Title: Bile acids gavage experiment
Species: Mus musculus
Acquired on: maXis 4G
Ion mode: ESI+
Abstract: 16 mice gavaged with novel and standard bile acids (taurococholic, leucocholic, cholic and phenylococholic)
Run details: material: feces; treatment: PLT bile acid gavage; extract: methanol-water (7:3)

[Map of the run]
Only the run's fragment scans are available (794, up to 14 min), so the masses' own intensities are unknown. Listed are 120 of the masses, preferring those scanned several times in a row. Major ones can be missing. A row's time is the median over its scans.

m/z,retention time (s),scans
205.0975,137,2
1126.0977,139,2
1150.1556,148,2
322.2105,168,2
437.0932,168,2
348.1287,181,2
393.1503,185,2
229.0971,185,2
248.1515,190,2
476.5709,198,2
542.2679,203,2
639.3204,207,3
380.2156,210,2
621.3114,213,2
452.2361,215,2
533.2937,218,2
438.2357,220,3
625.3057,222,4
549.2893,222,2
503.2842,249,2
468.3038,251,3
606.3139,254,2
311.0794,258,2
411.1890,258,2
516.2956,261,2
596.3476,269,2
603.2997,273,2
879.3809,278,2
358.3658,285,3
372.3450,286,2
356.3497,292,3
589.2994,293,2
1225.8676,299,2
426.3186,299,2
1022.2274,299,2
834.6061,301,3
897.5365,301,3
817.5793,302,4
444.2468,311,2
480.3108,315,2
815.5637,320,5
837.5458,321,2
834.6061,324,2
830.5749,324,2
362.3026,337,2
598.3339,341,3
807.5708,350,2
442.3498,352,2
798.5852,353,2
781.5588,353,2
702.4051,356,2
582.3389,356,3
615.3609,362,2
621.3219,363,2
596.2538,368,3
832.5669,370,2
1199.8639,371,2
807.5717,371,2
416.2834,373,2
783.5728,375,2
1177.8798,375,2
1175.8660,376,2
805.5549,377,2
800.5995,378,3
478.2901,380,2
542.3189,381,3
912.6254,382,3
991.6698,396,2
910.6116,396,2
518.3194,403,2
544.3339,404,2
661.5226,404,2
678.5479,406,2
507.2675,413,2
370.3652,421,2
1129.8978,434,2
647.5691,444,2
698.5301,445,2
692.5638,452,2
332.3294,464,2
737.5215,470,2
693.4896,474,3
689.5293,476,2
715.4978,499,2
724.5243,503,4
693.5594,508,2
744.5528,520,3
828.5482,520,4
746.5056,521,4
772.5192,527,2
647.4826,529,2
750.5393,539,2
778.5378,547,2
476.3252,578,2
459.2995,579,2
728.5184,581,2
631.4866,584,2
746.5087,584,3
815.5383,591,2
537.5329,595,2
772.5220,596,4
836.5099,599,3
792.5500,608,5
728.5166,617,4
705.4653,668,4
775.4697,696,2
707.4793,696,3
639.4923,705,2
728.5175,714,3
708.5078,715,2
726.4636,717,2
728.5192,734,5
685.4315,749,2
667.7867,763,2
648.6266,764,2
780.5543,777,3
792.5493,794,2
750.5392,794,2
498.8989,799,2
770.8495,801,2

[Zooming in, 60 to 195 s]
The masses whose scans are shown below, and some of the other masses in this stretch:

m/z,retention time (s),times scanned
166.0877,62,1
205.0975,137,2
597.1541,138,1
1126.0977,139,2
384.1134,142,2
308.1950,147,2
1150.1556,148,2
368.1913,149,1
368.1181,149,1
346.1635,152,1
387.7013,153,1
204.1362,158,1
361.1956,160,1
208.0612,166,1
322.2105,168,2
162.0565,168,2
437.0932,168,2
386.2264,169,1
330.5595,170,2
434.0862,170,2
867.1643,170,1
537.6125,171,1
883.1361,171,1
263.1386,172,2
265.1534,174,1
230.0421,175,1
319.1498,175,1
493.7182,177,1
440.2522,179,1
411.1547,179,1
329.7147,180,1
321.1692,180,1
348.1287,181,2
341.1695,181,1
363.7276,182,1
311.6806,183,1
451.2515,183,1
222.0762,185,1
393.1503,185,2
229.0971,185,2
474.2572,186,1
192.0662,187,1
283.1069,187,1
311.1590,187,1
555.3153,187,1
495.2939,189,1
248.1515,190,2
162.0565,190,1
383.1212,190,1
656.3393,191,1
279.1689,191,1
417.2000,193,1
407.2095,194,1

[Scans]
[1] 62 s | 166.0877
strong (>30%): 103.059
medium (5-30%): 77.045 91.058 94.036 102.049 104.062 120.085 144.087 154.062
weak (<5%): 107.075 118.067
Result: Best ion formula, uncertain: C9H12NO2+. Much of the strong signal is not assigned to this ion.

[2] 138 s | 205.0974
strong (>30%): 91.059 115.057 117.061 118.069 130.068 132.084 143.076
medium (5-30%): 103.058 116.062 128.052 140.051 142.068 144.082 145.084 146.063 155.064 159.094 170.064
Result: Best ion formula, uncertain: C11H13N2O2+. This scan alone may not settle the call. Much of the strong signal is not assigned to this ion.

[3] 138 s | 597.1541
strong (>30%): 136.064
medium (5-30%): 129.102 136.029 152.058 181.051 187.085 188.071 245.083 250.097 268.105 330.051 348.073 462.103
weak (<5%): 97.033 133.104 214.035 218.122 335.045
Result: Best ion formula, uncertain: C20H26N10O10P+. Estimated probability 0.64.
Ranked candidates for C20H25N10O10P [M+H]+: Nc1ncnc2c1ncn2C1OC(COP(=O)(O)OC2C(O)C(CO)OC2n2cnc3c(N)ncnc32)C(O)C1O: 0.22 | Nc1ncnc2c1ncn2C1OC(COP(=O)(O)OC2C(CO)OC(n3cnc4c(N)ncnc43)C2O)C(O)C1O: 0.18 | Nc1ncnc2c1ncn2C1OC(CO)C(OP(=O)(O)OC2C(CO)OC(n3cnc4c(N)ncnc43)C2O)C1O: 0.05 | other: 0.55
Peak formulas, by exact mass: 129.102 = C6H13N2O+

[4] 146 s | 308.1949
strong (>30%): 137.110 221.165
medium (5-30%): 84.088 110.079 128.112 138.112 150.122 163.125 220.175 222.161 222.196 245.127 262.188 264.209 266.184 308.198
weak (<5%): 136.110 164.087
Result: Best ion formula, uncertain: C16H26N3O3+. This scan alone may not settle the call. Much of the strong signal is not assigned to this ion.

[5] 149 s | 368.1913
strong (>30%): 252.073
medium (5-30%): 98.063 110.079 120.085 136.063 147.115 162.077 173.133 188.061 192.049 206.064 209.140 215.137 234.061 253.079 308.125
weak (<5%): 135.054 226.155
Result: Fragments with one fitting formula: 173.133 C13H17+.

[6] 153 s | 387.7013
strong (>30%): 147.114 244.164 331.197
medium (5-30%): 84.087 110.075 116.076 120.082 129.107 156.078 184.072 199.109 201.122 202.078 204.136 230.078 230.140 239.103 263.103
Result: Fragments with one fitting formula: 120.082 C8H10N+.

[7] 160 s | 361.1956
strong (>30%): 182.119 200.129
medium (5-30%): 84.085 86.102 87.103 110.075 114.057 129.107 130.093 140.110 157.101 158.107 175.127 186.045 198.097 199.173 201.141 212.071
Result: The ion is C16H29N2O7+. This scan alone may not settle the call. Estimated probability 0.92.
Peak formulas, by exact mass: 200.129 = C10H18NO3+ | 198.097 = C6H16NO6+ | 182.119 = C10H16NO2+ | 157.101 = C12H13+

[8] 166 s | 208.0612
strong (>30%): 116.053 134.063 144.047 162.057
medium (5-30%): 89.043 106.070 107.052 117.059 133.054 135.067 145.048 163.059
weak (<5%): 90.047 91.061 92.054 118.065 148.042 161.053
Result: Best ion formula, uncertain: C7H14NO4S+. This scan alone may not settle the call. Estimated probability 0.77.
Peak formulas, by exact mass: 144.047 = C6H10NOS+ (loss of CH2O2 + H2O) | 134.063 = C5H12NOS+ (loss of C2H2O3) | 116.053 = C5H10NS+ (loss of C2H4O4) | 107.052 = C4H11OS+ | 89.043 = C4H9S+

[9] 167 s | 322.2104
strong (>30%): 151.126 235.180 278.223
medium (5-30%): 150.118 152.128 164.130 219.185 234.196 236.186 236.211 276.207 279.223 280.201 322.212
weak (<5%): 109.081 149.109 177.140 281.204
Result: Precursor loses C2H2O to 280.201, CO2 to 278.223, CH2O2 to 276.207.

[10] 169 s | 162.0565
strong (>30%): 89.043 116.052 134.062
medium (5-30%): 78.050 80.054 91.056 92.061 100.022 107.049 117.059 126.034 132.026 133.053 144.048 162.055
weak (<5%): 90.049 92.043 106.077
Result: Best ion formula, uncertain: C6H12NO2S+. This spectrum alone may not be enough to confirm it. Estimated probability 0.65.
Peak formulas, by exact mass: 144.048 = C6H10NOS+ (loss of H2O) | 116.052 = C5H10NS+ (loss of CH2O2) | 100.022 = C4H6NS+ (loss of C2H6O2) | 89.043 = C4H9S+ (loss of C2H3NO2)

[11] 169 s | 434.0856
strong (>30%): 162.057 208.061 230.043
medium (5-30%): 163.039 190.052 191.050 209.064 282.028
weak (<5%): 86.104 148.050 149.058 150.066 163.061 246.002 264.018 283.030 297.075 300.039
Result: Ranked ion formulas (unconfirmed): C15H20N3O10S+ 0.21.

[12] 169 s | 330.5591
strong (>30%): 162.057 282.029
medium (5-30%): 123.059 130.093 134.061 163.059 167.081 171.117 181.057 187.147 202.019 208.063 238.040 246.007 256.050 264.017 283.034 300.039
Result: Unknown.

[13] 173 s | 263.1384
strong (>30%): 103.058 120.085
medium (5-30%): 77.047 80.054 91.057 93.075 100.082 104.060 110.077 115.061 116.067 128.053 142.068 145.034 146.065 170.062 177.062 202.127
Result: Ion C14H19N2O3+, likely [M+H]+ of C14H18N2O3; structure open. Much of the strong signal is not assigned to this ion.

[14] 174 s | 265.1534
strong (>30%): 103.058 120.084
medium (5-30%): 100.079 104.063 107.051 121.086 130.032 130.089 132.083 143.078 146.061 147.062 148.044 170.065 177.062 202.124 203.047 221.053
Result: Ion C14H21N2O3+, likely [M+H]+ of C14H20N2O3; structure open. Much of the strong signal is not assigned to this ion.

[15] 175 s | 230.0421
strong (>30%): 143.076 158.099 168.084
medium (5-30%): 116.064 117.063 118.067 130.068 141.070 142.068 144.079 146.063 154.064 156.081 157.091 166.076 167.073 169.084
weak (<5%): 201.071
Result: Unassigned.

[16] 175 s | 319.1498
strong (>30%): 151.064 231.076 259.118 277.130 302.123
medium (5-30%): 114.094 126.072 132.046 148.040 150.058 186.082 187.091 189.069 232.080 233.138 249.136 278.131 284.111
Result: Ion C14H19N6O3+, likely [M+H]+ of C14H18N6O3; structure open. Estimated probability 0.75.
Peak formulas, by exact mass: 302.123 = C14H16N5O3+ (loss of NH3) | 277.130 = C13H17N4O3+ (loss of CH2N2) | 259.118 = C13H15N4O2+ (loss of CH4N2O) | 249.136 = C12H17N4O2+ (loss of C2H2N2O) | 231.076 = C12H11N2O3+ (loss of C2H8N4) | 148.040 = C8H6NO2+

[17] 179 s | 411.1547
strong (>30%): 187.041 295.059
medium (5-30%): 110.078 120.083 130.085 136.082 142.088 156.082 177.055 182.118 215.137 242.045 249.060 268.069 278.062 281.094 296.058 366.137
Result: Fragments with one fitting formula: 142.088 C7H12NO2+.

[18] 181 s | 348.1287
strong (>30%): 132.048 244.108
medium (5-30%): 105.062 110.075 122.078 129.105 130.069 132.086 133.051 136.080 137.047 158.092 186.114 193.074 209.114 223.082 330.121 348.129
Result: Best ion formula, uncertain: C15H18N5O5+. Another ion of the same compound would help confirm this. Much of the strong signal is not assigned to this ion.

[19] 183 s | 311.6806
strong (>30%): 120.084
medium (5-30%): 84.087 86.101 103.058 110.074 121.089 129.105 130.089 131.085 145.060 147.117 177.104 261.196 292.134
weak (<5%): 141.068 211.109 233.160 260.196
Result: Unassigned.

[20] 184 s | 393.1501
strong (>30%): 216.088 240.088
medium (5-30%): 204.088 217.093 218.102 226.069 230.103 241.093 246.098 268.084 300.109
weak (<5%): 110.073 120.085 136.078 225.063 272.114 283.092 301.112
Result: [M+H]+ of C16H20N6O6; best candidate, uncertain: COC(=O)NC(C(=O)OC)C(O)Cc1c(C)nc2n(C)c3nc[nH]c3c(=O)n12. Estimated probability 0.63. Likely class: Carboxylic acids and derivatives.
Ranked candidates for C16H20N6O6 [M+H]+: COC(=O)NC(C(=O)OC)C(O)Cc1c(C)nc2n(C)c3nc[nH]c3c(=O)n12: 0.63 | COC(=O)NC(CC(O)c1c(C)nc2n(C)c3nc[nH]c3c(=O)n12)C(=O)OC (in silico): 0.03 | other: 0.34
Peak formulas, by exact mass: 300.109 = C14H14N5O3+ (loss of C2H7NO3) | 218.102 = C9H16NO5+

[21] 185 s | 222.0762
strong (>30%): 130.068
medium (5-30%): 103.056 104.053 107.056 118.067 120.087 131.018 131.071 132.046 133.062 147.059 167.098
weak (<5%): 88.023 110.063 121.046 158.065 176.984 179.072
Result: Best ion formula, uncertain: C11H12NO4+. This scan alone may not settle the call. Much of the strong signal is not assigned to this ion.

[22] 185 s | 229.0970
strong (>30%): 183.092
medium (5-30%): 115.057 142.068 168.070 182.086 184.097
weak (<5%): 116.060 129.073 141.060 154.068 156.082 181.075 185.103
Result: Ion C13H13N2O2+, likely [M+H]+ of C13H12N2O2; structure open. This scan alone may not settle the call. Estimated probability 0.84.
Ranked candidates for C13H12N2O2 [M+H]+: CC1=NC(C(=O)O)Cc2c1[nH]c1ccccc21: 0.32 | CC1=NCC(C(=O)O)c2c1[nH]c1ccccc21: 0.04 | other: 0.64
Peak formulas, by exact mass: 183.092 = C12H11N2+ (loss of CH2O2) | 156.082 = C11H10N+ (loss of C2H3NO2)

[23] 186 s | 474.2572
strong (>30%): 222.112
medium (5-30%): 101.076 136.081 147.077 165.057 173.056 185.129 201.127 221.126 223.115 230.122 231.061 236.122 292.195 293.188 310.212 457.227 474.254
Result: Tentatively Di-dihydrocaffeoyl spermidine, O=C(CCc1ccc(O)c(O)c1)NCCCCNCCCNC(=O)CCc1ccc(O)c(O)c1 or a related isomer (C25H35N3O6, [M+H]+). Estimated probability 0.57.
Ranked candidates for C25H35N3O6 [M+H]+: Di-dihydrocaffeoyl spermidine, O=C(CCc1ccc(O)c(O)c1)NCCCCNCCCNC(=O)CCc1ccc(O)c(O)c1: 0.20 | NCCCN(CCCCNC(=O)CCc1ccc(O)c(O)c1)C(=O)CCc1ccc(O)c(O)c1: 0.05 | other: 0.75
Peak formulas, by exact mass: 310.212 = C16H28N3O3+ | 231.061 = C8H11N2O6+ | 222.112 = C12H16NO3+ | 185.129 = C9H17N2O2+ | 173.056 = C6H9N2O4+ | 147.077 = C5H11N2O3+

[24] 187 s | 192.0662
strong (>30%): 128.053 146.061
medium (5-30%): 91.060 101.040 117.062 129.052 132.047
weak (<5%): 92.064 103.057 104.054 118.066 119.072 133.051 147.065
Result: Best ion formula, uncertain: C10H10NO3+. This scan alone may not settle the call. Much of the strong signal is not assigned to this ion.

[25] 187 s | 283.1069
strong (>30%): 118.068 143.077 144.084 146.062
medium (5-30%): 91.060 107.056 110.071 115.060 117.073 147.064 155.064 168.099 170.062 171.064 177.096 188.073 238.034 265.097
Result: Best ion formula, uncertain: C16H15N2O3+. Much of the strong signal is not assigned to this ion.

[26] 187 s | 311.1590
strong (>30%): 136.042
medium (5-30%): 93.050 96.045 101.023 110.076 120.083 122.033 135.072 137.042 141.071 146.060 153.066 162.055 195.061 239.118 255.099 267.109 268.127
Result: Fragments with one fitting formula: 141.071 C11H9+, 101.023 C4H5O3+, 96.045 C5H6NO+.

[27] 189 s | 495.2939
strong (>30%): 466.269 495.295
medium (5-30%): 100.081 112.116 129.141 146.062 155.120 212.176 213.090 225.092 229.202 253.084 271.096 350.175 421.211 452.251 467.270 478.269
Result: Ion C28H39N4O4+, likely [M+H]+ of C28H38N4O4; structure open. Estimated probability 0.76.
Ranked candidates for C28H38N4O4 [M+H]+: O=C1CC2NCCCNCCCCN(CCCN1)C(=O)CCc1ccc(O)c(c1)Oc1ccc2cc1 (in silico): 0.17 | other: 0.83
Peak formulas, by exact mass: 495.295 = C28H39N4O4+ precursor | 478.269 = C28H36N3O4+ (loss of NH3) | 466.269 = C27H36N3O4+ (loss of CH3N) | 421.211 = C25H29N2O4+ (loss of C3H10N2) | 350.175 = C22H24NO3+ | 229.202 = C11H25N4O+ | 225.092 = C15H13O2+ | 213.090 = C14H13O2+ | 212.176 = C11H22N3O+

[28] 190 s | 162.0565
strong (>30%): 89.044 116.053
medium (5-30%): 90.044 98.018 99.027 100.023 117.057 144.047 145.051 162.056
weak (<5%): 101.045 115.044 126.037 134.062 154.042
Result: Best ion formula, uncertain: C6H12NO2S+. This spectrum alone may not be enough to confirm it. Estimated probability 0.51.
Peak formulas, by exact mass: 144.047 = C6H10NOS+ (loss of H2O) | 126.037 = C6H8NS+ (loss of 2 H2O) | 116.053 = C5H10NS+ (loss of CH2O2) | 100.023 = C4H6NS+ (loss of C2H6O2) | 99.027 = C5H7S+ (loss of CH5NO2)

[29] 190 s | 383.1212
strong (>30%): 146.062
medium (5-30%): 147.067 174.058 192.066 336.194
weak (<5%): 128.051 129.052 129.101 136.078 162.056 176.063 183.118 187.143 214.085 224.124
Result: The ion is C20H19N2O6+. Another ion of the same compound would help confirm this. Much of the strong signal is not assigned to this ion.

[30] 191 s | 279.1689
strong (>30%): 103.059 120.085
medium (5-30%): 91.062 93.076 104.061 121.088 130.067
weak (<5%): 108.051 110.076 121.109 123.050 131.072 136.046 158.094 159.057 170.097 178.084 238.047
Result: The ion is C15H23N2O3+. This scan alone may not settle the call. Much of the strong signal is not assigned to this ion.

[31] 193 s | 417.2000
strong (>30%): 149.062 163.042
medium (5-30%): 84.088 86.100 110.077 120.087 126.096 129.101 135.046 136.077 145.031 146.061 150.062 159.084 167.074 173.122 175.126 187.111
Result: Best ion formula, uncertain: C22H29N2O6+. Much of the strong signal is not assigned to this ion.

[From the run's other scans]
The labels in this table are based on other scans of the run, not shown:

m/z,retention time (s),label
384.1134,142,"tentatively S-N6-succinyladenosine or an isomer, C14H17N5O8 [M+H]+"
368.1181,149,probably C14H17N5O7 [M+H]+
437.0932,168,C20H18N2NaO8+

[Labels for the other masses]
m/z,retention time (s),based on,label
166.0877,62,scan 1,tentatively C9H12NO2+ (the spectrum may be mixed)
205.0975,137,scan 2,tentatively C11H13N2O2+ (the spectrum may be mixed)
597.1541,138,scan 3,tentatively C20H26N10O10P+
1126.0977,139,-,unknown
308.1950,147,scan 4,tentatively C16H26N3O3+ (the spectrum may be mixed)
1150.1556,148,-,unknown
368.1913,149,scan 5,unknown
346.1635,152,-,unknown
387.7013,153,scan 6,unknown
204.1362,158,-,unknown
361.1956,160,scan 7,probably C16H29N2O7+
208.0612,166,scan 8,tentatively C7H14NO4S+
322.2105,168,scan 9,unknown
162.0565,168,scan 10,tentatively C6H12NO2S+
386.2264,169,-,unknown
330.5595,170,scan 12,unknown
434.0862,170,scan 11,unknown
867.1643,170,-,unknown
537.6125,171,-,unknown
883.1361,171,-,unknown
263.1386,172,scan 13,probably C14H18N2O3 [M+H]+ (the spectrum may be mixed)
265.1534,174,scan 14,probably C14H20N2O3 [M+H]+ (the spectrum may be mixed)
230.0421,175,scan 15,unknown
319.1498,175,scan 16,probably C14H18N6O3 [M+H]+
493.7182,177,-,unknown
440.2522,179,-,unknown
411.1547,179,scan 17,unknown
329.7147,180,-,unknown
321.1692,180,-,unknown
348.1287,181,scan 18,tentatively C15H18N5O5+ (the spectrum may be mixed)
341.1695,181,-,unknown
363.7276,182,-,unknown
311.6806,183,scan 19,unknown
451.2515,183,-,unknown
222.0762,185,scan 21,tentatively C11H12NO4+ (the spectrum may be mixed)
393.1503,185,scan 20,"tentatively COC(=O)NC(C(=O)OC)C(O)Cc1c(C)nc2n(C)c3nc[nH]c3c(=O)n12, C16H20N6O6 [M+H]+"
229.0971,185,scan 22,probably C13H12N2O2 [M+H]+
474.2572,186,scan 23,"tentatively Di-dihydrocaffeoyl spermidine or an isomer, C25H35N3O6 [M+H]+"
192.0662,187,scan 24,tentatively C10H10NO3+ (the spectrum may be mixed)
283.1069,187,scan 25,tentatively C16H15N2O3+ (the spectrum may be mixed)
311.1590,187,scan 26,unknown
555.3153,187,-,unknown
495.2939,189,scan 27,probably C28H38N4O4 [M+H]+
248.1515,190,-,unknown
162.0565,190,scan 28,tentatively C6H12NO2S+
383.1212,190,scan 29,probably C20H19N2O6+ (the spectrum may be mixed)
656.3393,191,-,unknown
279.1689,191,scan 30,probably C15H23N2O3+ (the spectrum may be mixed)
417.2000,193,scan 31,tentatively C22H29N2O6+ (the spectrum may be mixed)
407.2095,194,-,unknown